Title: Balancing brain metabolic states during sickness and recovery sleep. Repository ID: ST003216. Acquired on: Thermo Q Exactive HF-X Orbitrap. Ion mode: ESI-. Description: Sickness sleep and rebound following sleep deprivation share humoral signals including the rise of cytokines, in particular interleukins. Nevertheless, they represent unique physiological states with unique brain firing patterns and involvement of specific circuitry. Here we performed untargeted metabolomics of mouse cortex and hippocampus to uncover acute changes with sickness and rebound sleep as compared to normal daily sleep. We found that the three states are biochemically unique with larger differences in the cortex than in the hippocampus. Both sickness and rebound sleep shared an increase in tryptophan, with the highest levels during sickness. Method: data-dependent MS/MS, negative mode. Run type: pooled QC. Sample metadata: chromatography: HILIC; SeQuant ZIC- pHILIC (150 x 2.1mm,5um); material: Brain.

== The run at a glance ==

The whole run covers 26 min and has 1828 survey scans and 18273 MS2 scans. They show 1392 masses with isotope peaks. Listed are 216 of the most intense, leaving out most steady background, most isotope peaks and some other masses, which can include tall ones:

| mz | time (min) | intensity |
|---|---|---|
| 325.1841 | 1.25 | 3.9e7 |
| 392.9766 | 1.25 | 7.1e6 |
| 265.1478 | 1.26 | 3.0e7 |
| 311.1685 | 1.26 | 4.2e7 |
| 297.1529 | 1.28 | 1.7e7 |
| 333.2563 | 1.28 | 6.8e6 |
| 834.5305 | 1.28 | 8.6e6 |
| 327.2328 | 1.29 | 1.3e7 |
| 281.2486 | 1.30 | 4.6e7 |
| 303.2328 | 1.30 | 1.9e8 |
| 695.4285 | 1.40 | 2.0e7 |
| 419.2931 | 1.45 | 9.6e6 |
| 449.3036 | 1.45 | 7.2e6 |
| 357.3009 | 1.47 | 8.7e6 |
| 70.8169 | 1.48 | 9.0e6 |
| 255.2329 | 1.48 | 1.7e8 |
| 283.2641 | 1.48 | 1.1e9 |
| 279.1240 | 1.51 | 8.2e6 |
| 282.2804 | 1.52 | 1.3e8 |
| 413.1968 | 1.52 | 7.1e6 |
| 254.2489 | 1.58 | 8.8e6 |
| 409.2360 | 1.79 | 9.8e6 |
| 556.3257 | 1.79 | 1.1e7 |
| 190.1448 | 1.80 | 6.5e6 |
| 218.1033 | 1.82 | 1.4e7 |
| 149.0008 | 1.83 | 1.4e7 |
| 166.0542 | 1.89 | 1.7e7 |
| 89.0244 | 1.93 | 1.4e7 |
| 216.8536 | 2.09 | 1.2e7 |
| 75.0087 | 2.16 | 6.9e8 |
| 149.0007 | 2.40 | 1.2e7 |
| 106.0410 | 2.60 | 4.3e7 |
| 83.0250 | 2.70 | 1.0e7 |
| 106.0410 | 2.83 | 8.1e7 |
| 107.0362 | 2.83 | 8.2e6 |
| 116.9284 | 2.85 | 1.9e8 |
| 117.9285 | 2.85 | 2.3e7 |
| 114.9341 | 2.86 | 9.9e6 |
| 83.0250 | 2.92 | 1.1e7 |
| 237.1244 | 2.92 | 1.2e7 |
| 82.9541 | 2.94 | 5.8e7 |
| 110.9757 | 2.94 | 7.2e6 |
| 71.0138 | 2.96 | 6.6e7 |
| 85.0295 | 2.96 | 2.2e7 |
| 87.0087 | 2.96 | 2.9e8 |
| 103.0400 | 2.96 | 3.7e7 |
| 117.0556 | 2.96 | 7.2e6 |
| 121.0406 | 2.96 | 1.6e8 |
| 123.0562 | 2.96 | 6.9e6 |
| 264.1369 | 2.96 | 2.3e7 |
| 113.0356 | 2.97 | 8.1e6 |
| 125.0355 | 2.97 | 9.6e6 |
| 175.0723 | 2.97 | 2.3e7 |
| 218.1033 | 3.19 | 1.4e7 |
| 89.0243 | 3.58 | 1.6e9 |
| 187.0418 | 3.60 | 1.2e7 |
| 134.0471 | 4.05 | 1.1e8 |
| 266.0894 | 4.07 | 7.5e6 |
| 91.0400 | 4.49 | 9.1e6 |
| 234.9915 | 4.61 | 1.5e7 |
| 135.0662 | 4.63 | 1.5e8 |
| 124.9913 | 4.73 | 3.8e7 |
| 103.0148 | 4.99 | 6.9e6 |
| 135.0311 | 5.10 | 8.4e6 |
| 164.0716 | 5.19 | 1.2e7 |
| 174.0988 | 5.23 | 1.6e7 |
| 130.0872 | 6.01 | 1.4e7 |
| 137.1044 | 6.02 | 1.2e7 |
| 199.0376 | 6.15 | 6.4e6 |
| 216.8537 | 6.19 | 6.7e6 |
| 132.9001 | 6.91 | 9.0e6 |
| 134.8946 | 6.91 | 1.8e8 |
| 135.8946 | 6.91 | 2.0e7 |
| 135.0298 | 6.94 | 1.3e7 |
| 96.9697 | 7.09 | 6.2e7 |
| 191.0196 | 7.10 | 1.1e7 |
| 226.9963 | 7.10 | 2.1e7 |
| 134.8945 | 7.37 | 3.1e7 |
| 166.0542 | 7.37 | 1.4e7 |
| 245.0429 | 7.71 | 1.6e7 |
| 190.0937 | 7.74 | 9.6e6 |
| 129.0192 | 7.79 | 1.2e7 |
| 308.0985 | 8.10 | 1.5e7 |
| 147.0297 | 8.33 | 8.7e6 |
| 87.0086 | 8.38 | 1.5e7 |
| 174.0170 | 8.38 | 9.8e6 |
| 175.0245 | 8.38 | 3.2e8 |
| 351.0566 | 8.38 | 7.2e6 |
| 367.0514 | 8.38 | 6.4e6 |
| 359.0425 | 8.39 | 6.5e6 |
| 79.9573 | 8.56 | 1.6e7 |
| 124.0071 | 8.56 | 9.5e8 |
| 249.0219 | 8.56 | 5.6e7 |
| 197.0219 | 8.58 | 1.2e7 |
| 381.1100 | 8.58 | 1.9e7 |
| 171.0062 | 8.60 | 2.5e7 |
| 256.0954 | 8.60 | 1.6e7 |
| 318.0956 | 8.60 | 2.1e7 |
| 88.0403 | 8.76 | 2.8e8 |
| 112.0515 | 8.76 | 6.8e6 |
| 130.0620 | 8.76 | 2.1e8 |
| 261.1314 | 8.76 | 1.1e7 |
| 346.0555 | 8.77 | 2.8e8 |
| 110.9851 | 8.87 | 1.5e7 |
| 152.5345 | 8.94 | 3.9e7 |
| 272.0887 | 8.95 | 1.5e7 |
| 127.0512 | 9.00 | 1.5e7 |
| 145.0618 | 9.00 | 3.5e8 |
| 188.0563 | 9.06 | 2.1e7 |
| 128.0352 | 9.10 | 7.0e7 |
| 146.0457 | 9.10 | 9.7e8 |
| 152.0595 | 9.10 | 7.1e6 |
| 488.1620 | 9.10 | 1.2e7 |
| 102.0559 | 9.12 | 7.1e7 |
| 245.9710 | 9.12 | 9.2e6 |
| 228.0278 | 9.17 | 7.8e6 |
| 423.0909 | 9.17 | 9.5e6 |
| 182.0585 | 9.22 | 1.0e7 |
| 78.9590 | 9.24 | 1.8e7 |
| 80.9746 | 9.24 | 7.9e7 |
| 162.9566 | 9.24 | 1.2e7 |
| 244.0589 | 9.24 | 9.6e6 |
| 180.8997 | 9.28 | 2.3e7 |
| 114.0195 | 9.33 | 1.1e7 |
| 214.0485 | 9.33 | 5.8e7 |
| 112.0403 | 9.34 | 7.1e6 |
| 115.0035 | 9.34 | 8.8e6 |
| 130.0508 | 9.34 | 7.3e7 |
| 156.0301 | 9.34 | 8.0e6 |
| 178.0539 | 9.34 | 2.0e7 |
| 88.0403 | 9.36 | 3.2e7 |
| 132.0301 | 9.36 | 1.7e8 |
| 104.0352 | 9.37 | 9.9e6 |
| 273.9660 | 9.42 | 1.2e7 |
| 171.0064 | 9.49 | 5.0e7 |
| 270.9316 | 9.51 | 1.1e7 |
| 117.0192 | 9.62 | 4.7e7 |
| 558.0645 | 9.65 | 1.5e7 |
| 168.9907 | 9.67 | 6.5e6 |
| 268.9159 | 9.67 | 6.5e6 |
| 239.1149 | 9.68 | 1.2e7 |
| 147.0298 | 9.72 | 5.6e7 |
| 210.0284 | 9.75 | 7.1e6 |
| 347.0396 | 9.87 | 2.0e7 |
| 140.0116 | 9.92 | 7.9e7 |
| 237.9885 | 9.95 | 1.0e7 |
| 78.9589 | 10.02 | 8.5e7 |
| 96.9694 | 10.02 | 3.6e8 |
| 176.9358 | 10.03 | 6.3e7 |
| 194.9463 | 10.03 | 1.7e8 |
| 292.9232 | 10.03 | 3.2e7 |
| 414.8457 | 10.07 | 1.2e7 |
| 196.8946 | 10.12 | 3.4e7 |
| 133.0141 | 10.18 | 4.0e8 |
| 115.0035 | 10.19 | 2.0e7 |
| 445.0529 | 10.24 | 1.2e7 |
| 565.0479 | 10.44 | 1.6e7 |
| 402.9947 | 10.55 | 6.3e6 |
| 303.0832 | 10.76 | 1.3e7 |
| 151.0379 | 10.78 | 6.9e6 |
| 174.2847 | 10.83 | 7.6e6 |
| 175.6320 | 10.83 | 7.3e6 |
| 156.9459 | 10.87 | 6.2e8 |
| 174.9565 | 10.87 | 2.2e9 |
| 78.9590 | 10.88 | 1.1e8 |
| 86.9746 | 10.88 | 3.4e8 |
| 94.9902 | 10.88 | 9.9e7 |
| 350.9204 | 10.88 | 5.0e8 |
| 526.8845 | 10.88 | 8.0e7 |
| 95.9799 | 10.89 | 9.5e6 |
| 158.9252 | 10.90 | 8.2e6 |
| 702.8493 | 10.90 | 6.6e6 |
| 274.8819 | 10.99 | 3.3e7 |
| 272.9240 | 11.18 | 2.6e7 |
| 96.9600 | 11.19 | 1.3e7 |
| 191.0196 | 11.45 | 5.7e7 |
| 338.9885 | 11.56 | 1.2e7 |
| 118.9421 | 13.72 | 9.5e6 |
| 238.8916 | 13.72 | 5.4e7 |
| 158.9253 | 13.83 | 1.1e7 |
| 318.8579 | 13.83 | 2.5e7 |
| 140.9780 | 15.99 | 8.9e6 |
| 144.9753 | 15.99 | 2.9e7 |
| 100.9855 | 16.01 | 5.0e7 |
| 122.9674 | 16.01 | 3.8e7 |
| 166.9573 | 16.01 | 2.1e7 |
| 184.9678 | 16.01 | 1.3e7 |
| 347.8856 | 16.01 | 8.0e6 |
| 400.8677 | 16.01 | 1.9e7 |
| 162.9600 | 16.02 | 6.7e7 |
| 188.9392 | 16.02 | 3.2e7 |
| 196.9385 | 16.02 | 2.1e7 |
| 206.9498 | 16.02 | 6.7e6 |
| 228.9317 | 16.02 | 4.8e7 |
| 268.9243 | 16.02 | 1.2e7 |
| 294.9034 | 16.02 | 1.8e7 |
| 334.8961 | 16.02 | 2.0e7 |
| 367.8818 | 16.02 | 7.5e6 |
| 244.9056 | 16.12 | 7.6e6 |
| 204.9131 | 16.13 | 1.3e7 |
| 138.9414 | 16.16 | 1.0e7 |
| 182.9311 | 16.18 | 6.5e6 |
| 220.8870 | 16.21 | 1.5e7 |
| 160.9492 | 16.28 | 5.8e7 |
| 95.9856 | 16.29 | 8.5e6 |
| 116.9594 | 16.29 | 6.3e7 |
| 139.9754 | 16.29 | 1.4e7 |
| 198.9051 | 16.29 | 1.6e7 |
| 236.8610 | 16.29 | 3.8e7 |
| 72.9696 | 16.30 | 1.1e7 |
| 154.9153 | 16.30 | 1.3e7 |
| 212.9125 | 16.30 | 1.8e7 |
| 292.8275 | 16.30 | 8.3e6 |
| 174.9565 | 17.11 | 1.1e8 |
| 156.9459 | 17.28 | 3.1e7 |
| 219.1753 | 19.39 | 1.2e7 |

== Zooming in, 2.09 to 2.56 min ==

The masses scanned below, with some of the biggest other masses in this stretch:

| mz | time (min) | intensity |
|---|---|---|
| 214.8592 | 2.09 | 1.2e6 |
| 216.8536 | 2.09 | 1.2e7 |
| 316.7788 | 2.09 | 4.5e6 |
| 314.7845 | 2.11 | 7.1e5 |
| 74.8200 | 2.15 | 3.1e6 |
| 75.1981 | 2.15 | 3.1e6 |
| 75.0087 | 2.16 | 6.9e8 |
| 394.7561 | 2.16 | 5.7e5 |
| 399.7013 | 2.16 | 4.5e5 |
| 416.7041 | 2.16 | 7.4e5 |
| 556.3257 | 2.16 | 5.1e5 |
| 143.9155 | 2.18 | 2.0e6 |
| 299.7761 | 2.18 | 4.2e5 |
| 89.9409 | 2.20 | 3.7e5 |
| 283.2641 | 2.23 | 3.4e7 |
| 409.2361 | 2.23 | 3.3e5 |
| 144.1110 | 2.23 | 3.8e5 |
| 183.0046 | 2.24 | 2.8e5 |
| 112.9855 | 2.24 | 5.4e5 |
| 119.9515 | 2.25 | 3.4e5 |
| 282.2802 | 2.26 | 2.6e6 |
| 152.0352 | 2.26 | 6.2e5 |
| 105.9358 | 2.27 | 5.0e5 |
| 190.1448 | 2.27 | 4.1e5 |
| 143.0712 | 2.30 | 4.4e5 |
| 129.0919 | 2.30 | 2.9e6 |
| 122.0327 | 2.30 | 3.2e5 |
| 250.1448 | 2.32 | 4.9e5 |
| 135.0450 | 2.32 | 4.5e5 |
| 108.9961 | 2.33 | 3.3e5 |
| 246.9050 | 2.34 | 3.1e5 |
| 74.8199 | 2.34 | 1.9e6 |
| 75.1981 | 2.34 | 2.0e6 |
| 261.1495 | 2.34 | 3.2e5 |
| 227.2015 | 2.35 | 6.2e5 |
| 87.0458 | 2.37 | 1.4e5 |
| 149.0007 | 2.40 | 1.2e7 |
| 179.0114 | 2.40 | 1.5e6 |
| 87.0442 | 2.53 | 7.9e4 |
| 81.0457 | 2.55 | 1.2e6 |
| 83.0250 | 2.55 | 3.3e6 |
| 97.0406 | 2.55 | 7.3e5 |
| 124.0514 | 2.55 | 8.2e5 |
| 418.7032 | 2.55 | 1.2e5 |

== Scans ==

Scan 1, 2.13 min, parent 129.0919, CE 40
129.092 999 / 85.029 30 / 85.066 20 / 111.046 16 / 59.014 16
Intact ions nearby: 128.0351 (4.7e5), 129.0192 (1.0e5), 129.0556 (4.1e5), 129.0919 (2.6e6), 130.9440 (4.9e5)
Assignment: Likely formula C7H14O2 ([M-H]-, ion C7H13O2-). Estimated probability 0.98.
Ranked candidates for C7H14O2 [M-H]-: 3,4-dimethyl valeric acid, CC(C)C(C)CC(=O)O, p=12% | CCCC(C)CC(=O)O, p=3% | something else, p=85%
Peak assignments: m/z 129.092 precursor | m/z 85.066 C5H9O- (loss of C2H4O) | m/z 85.029 C4H5O2- (loss of C3H8) | m/z 59.014 C2H3O2- (loss of C5H10)

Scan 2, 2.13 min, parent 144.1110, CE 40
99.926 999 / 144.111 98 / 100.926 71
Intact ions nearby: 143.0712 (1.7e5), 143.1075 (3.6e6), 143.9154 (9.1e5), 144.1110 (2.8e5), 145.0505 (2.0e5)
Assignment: Ion formula probably C8H15O2-. What was isolated is the M+1 isotope of that ion. The spectrum may be mixed.

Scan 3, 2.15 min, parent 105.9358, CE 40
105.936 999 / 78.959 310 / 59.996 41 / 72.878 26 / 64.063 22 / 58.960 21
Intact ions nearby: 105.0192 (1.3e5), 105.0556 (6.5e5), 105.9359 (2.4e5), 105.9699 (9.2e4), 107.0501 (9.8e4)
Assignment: Likely inorganic or metal-containing ion. Estimated probability 0.65.

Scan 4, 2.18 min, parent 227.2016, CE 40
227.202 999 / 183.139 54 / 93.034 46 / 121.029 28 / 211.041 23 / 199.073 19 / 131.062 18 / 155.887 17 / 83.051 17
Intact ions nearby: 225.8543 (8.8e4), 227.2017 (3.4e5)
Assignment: Likely formula C14H28O2 ([M-H]-, ion C14H27O2-).

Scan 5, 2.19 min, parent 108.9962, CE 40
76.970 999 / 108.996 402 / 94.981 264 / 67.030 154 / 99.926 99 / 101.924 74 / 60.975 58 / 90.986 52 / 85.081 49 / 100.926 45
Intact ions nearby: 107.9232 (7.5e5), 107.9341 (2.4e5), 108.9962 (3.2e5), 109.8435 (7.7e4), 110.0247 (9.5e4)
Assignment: Mass differences fit CH4O to 76.970. No formula scored well. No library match.

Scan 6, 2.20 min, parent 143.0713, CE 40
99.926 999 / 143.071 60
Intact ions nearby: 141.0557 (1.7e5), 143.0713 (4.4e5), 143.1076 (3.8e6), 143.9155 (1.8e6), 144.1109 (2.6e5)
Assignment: Ion formula probably C7H11O3-. The spectrum may be mixed.

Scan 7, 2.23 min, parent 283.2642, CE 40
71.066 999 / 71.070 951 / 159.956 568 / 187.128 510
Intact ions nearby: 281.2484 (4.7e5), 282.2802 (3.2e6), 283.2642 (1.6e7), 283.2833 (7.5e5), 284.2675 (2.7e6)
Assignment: Ion formula C18H35O2-; adduct and structure open. Some main peaks are unassigned, so the spectrum may be mixed.

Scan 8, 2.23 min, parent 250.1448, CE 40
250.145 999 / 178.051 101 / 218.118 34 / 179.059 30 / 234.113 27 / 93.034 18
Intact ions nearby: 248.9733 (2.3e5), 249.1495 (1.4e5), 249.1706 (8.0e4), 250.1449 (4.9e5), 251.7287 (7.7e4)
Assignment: Likely formula C14H21NO3 ([M-H]-, ion C14H20NO3-). Estimated probability 0.94.
Peak assignments: m/z 250.145 precursor | m/z 234.113 C13H16NO3- (loss of CH4) | m/z 218.118 C13H16NO2- (loss of CH4O) | m/z 179.059 C9H9NO3-• | m/z 178.051 C9H8NO3- (loss of C5H12) | m/z 93.034 C6H5O-

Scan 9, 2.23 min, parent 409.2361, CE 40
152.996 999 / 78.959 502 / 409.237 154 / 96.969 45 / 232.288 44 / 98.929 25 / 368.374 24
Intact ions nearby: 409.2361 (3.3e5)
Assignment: A weak lead: LPA 16:0, C19H39O7P, [M-H]-. Estimated probability 0.63.
Peak assignments: m/z 409.237 precursor | m/z 152.996 C3H6O5P- | m/z 96.969 H2O4P- | m/z 78.959 O3P-

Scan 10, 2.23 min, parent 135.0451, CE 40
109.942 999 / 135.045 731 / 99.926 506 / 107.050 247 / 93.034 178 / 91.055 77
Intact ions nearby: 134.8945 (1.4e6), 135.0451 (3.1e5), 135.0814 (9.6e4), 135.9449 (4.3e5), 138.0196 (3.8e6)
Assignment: Likely formula C8H8O2 ([M-H]-, ion C8H7O2-). The spectrum may be mixed.

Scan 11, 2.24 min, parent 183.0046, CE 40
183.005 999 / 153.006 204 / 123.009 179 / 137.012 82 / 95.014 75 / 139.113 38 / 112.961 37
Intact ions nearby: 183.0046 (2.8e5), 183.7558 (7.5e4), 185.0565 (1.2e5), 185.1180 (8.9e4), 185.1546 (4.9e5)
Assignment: Ion formula C6H3N2O5-; adduct and structure open.

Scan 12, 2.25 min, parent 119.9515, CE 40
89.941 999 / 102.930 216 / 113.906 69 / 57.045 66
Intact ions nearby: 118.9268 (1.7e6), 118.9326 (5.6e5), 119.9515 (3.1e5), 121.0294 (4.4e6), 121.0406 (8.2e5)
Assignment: Likely inorganic or metal-containing ion. Estimated probability 0.65.

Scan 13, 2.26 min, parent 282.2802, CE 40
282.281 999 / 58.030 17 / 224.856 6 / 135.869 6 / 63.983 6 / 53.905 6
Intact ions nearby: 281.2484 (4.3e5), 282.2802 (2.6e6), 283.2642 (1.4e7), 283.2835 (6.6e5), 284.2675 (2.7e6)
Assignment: Likely formula C18H37NO ([M-H]-, ion C18H36NO-).

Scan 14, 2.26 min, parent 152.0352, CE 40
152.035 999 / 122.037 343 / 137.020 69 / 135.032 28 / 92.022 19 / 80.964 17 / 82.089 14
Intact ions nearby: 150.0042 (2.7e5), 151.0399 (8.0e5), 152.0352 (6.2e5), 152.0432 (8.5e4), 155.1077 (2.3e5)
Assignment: Likely formula C7H7NO3 ([M-H]-, ion C7H6NO3-).

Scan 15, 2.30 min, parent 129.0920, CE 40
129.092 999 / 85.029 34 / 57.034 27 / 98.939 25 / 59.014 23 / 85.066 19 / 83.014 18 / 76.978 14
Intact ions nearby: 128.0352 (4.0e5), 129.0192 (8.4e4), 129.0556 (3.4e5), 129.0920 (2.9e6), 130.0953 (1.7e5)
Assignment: Likely formula C7H14O2 ([M-H]-, ion C7H13O2-). Estimated probability 0.95.
Ranked candidates for C7H14O2 [M-H]-: 2,2-Dimethylpentanoic acid, CCCC(C)(C)C(=O)O, p=16% | 2-Ethyl-2-methylbutanoic acid, CCC(C)(CC)C(=O)O, p=9% | 3,4-dimethyl valeric acid, CC(C)C(C)CC(=O)O, p=7% | CCCC(C)CC(=O)O, p=5% | 2,2,3-trimethylbutanoic acid, CC(C)C(C)(C)C(=O)O, p=5% | something else, p=58%
Peak assignments: m/z 129.092 precursor | m/z 85.066 C5H9O- (loss of C2H4O) | m/z 85.029 C4H5O2- (loss of C3H8) | m/z 59.014 C2H3O2- (loss of C5H10) | m/z 57.034 C3H5O- (loss of C4H8O)

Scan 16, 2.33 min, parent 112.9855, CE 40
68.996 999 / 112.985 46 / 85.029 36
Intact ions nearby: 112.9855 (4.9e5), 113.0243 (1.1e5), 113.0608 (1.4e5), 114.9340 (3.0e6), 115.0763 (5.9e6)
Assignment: Tentatively Trifluoroacetic acid, O=C(O)C(F)(F)F or a related isomer (C2HF3O2, [M-H]-). Estimated probability 0.52. Class: Carboxylic acids and derivatives.
Ranked candidates for C2HF3O2 [M-H]-: Trifluoroacetic acid, O=C(O)C(F)(F)F, p=49% | something else, p=51%
Peak assignments: m/z 112.985 precursor | m/z 68.996 CF3- (loss of CO2)

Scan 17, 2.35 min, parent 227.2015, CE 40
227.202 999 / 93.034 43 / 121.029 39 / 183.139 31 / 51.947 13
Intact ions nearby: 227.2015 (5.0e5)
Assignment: Ion formula C14H27O2-; adduct and structure open.

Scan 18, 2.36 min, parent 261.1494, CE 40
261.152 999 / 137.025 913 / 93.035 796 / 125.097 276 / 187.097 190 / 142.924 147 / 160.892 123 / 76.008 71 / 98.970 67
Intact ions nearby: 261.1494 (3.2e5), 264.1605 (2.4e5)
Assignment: Ranked ion formulas (unconfirmed): C16H21O3- 0.83. Top candidate: [M-H]- of C16H22O3. If C16H21O3-: peaks explained: 137.025 C7H5O3-, 125.097 C8H13O-, 93.035 C6H5O-. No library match.

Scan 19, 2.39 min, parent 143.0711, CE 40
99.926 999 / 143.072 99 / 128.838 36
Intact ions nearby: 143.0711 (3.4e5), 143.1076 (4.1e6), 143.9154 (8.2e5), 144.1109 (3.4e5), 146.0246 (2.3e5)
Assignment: Ion formula C7H11O3-; adduct and structure open. This scan alone may not settle the call. The spectrum may be mixed.

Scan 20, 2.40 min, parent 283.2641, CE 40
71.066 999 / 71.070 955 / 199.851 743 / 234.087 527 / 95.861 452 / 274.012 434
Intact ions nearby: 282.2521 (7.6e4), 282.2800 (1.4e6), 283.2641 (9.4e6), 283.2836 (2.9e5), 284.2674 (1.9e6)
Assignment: Ion formula probably C18H35O2-. Some main peaks are unassigned, so the spectrum may be mixed.

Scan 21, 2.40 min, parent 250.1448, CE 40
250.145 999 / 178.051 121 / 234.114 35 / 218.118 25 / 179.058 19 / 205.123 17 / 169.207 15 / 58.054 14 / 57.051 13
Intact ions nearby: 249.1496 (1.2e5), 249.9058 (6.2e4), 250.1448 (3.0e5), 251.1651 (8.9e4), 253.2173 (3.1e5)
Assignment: Likely formula C14H21NO3 ([M-H]-, ion C14H20NO3-). Estimated probability 0.92.
Peak assignments: m/z 250.145 precursor | m/z 234.114 C13H16NO3- (loss of CH4) | m/z 218.118 C13H16NO2- (loss of CH4O) | m/z 205.123 C13H17O2- (loss of CH3NO) | m/z 179.058 C9H9NO3-• | m/z 178.051 C9H8NO3- (loss of C5H12)

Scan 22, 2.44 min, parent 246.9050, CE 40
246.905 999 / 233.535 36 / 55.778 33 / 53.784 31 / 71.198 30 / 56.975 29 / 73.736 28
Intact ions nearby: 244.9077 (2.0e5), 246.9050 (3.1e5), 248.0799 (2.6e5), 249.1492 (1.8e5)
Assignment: Ion formula probably C8Cl3N2O-. What was isolated is the M+2 isotope of that ion.

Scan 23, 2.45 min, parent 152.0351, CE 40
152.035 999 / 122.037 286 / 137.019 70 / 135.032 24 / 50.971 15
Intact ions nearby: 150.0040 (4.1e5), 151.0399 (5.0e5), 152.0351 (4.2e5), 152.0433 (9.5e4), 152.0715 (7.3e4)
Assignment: Likely formula C7H7NO3 ([M-H]-, ion C7H6NO3-).

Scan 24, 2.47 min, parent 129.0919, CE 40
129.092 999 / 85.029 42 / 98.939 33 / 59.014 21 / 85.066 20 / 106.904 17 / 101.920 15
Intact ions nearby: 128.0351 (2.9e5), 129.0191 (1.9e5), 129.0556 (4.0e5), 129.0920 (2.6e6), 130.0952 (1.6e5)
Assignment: Likely formula C7H14O2 ([M-H]-, ion C7H13O2-). Estimated probability 0.96.
Peak assignments: m/z 129.092 precursor | m/z 85.066 C5H9O- (loss of C2H4O) | m/z 85.029 C4H5O2- (loss of C3H8) | m/z 59.014 C2H3O2- (loss of C5H10)

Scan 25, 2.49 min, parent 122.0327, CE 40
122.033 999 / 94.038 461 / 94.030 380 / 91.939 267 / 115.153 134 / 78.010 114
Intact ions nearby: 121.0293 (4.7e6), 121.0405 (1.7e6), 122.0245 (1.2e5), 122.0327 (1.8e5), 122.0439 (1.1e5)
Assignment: Mass differences fit CO to 94.038. No formula scored well. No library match. The spectrum may be mixed.

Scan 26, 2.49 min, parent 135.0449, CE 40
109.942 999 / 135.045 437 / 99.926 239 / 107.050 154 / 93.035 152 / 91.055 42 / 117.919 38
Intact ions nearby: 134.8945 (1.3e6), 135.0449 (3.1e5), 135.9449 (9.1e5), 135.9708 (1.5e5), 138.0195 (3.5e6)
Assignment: Likely formula C8H8O2 ([M-H]-, ion C8H7O2-). The spectrum may be mixed.

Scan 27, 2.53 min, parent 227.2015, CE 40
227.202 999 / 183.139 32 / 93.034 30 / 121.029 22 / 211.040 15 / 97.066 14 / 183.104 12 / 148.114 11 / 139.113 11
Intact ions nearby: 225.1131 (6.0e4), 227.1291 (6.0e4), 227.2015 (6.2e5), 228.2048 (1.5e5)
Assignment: Likely formula C14H28O2 ([M-H]-, ion C14H27O2-).

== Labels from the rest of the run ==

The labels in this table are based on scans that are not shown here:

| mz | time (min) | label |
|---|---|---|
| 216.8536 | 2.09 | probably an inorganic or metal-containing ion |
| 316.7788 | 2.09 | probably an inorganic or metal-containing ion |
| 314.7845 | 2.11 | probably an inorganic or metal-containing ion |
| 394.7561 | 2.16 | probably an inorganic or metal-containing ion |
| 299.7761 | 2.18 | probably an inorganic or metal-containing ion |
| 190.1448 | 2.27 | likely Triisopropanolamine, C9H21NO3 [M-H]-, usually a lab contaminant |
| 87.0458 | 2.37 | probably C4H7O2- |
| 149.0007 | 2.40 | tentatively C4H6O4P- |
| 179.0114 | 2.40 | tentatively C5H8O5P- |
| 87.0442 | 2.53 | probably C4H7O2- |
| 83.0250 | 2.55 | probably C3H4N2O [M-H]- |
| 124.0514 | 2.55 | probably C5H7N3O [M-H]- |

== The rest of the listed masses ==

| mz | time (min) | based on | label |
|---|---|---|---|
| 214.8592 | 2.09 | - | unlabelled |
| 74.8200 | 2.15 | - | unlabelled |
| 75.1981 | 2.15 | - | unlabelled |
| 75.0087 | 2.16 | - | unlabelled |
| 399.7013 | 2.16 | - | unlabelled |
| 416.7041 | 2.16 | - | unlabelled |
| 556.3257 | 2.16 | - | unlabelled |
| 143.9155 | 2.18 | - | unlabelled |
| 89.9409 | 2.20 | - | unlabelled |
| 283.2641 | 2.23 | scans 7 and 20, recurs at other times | probably C18H35O2- (the spectrum may be mixed) (perhaps background, or a peak's tail) |
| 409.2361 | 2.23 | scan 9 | tentatively LPA 16:0, C19H39O7P [M-H]- |
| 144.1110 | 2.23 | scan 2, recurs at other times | perhaps an isotope peak of C8H15O2- (perhaps background, or a peak's tail) |
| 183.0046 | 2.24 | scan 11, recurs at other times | probably C6H3N2O5- (perhaps background, or a peak's tail) |
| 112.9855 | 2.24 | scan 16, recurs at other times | tentatively Trifluoroacetic acid or an isomer, C2HF3O2 [M-H]-, usually a lab contaminant (perhaps background, or a peak's tail) |
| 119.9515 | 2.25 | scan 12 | probably an inorganic or metal-containing ion |
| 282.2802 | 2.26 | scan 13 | probably C18H37NO [M-H]- |
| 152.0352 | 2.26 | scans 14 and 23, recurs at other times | probably C7H7NO3 [M-H]- (perhaps background, or a peak's tail) |
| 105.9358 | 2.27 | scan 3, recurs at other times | probably an inorganic or metal-containing ion (perhaps background, or a peak's tail) |
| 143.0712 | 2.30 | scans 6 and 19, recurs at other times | tentatively C7H11O3- (the spectrum may be mixed) (perhaps background, or a peak's tail) |
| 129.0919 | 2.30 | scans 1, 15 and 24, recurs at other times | probably C7H14O2 [M-H]- (perhaps background, or a peak's tail) |
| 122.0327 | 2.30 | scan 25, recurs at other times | unlabelled (perhaps background, or a peak's tail) |
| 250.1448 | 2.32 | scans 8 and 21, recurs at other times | probably C14H21NO3 [M-H]- (perhaps background, or a peak's tail) |
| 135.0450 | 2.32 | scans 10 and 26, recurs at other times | probably C8H8O2 [M-H]- (the spectrum may be mixed) (perhaps background, or a peak's tail) |
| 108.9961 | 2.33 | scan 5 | unlabelled |
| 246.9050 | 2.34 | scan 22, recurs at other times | perhaps an isotope peak of C8Cl3N2O- (perhaps background, or a peak's tail) |
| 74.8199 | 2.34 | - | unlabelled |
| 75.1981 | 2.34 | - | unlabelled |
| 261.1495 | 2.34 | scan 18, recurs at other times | unlabelled (perhaps background, or a peak's tail) |
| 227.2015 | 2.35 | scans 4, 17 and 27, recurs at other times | probably C14H28O2 [M-H]- (perhaps background, or a peak's tail) |
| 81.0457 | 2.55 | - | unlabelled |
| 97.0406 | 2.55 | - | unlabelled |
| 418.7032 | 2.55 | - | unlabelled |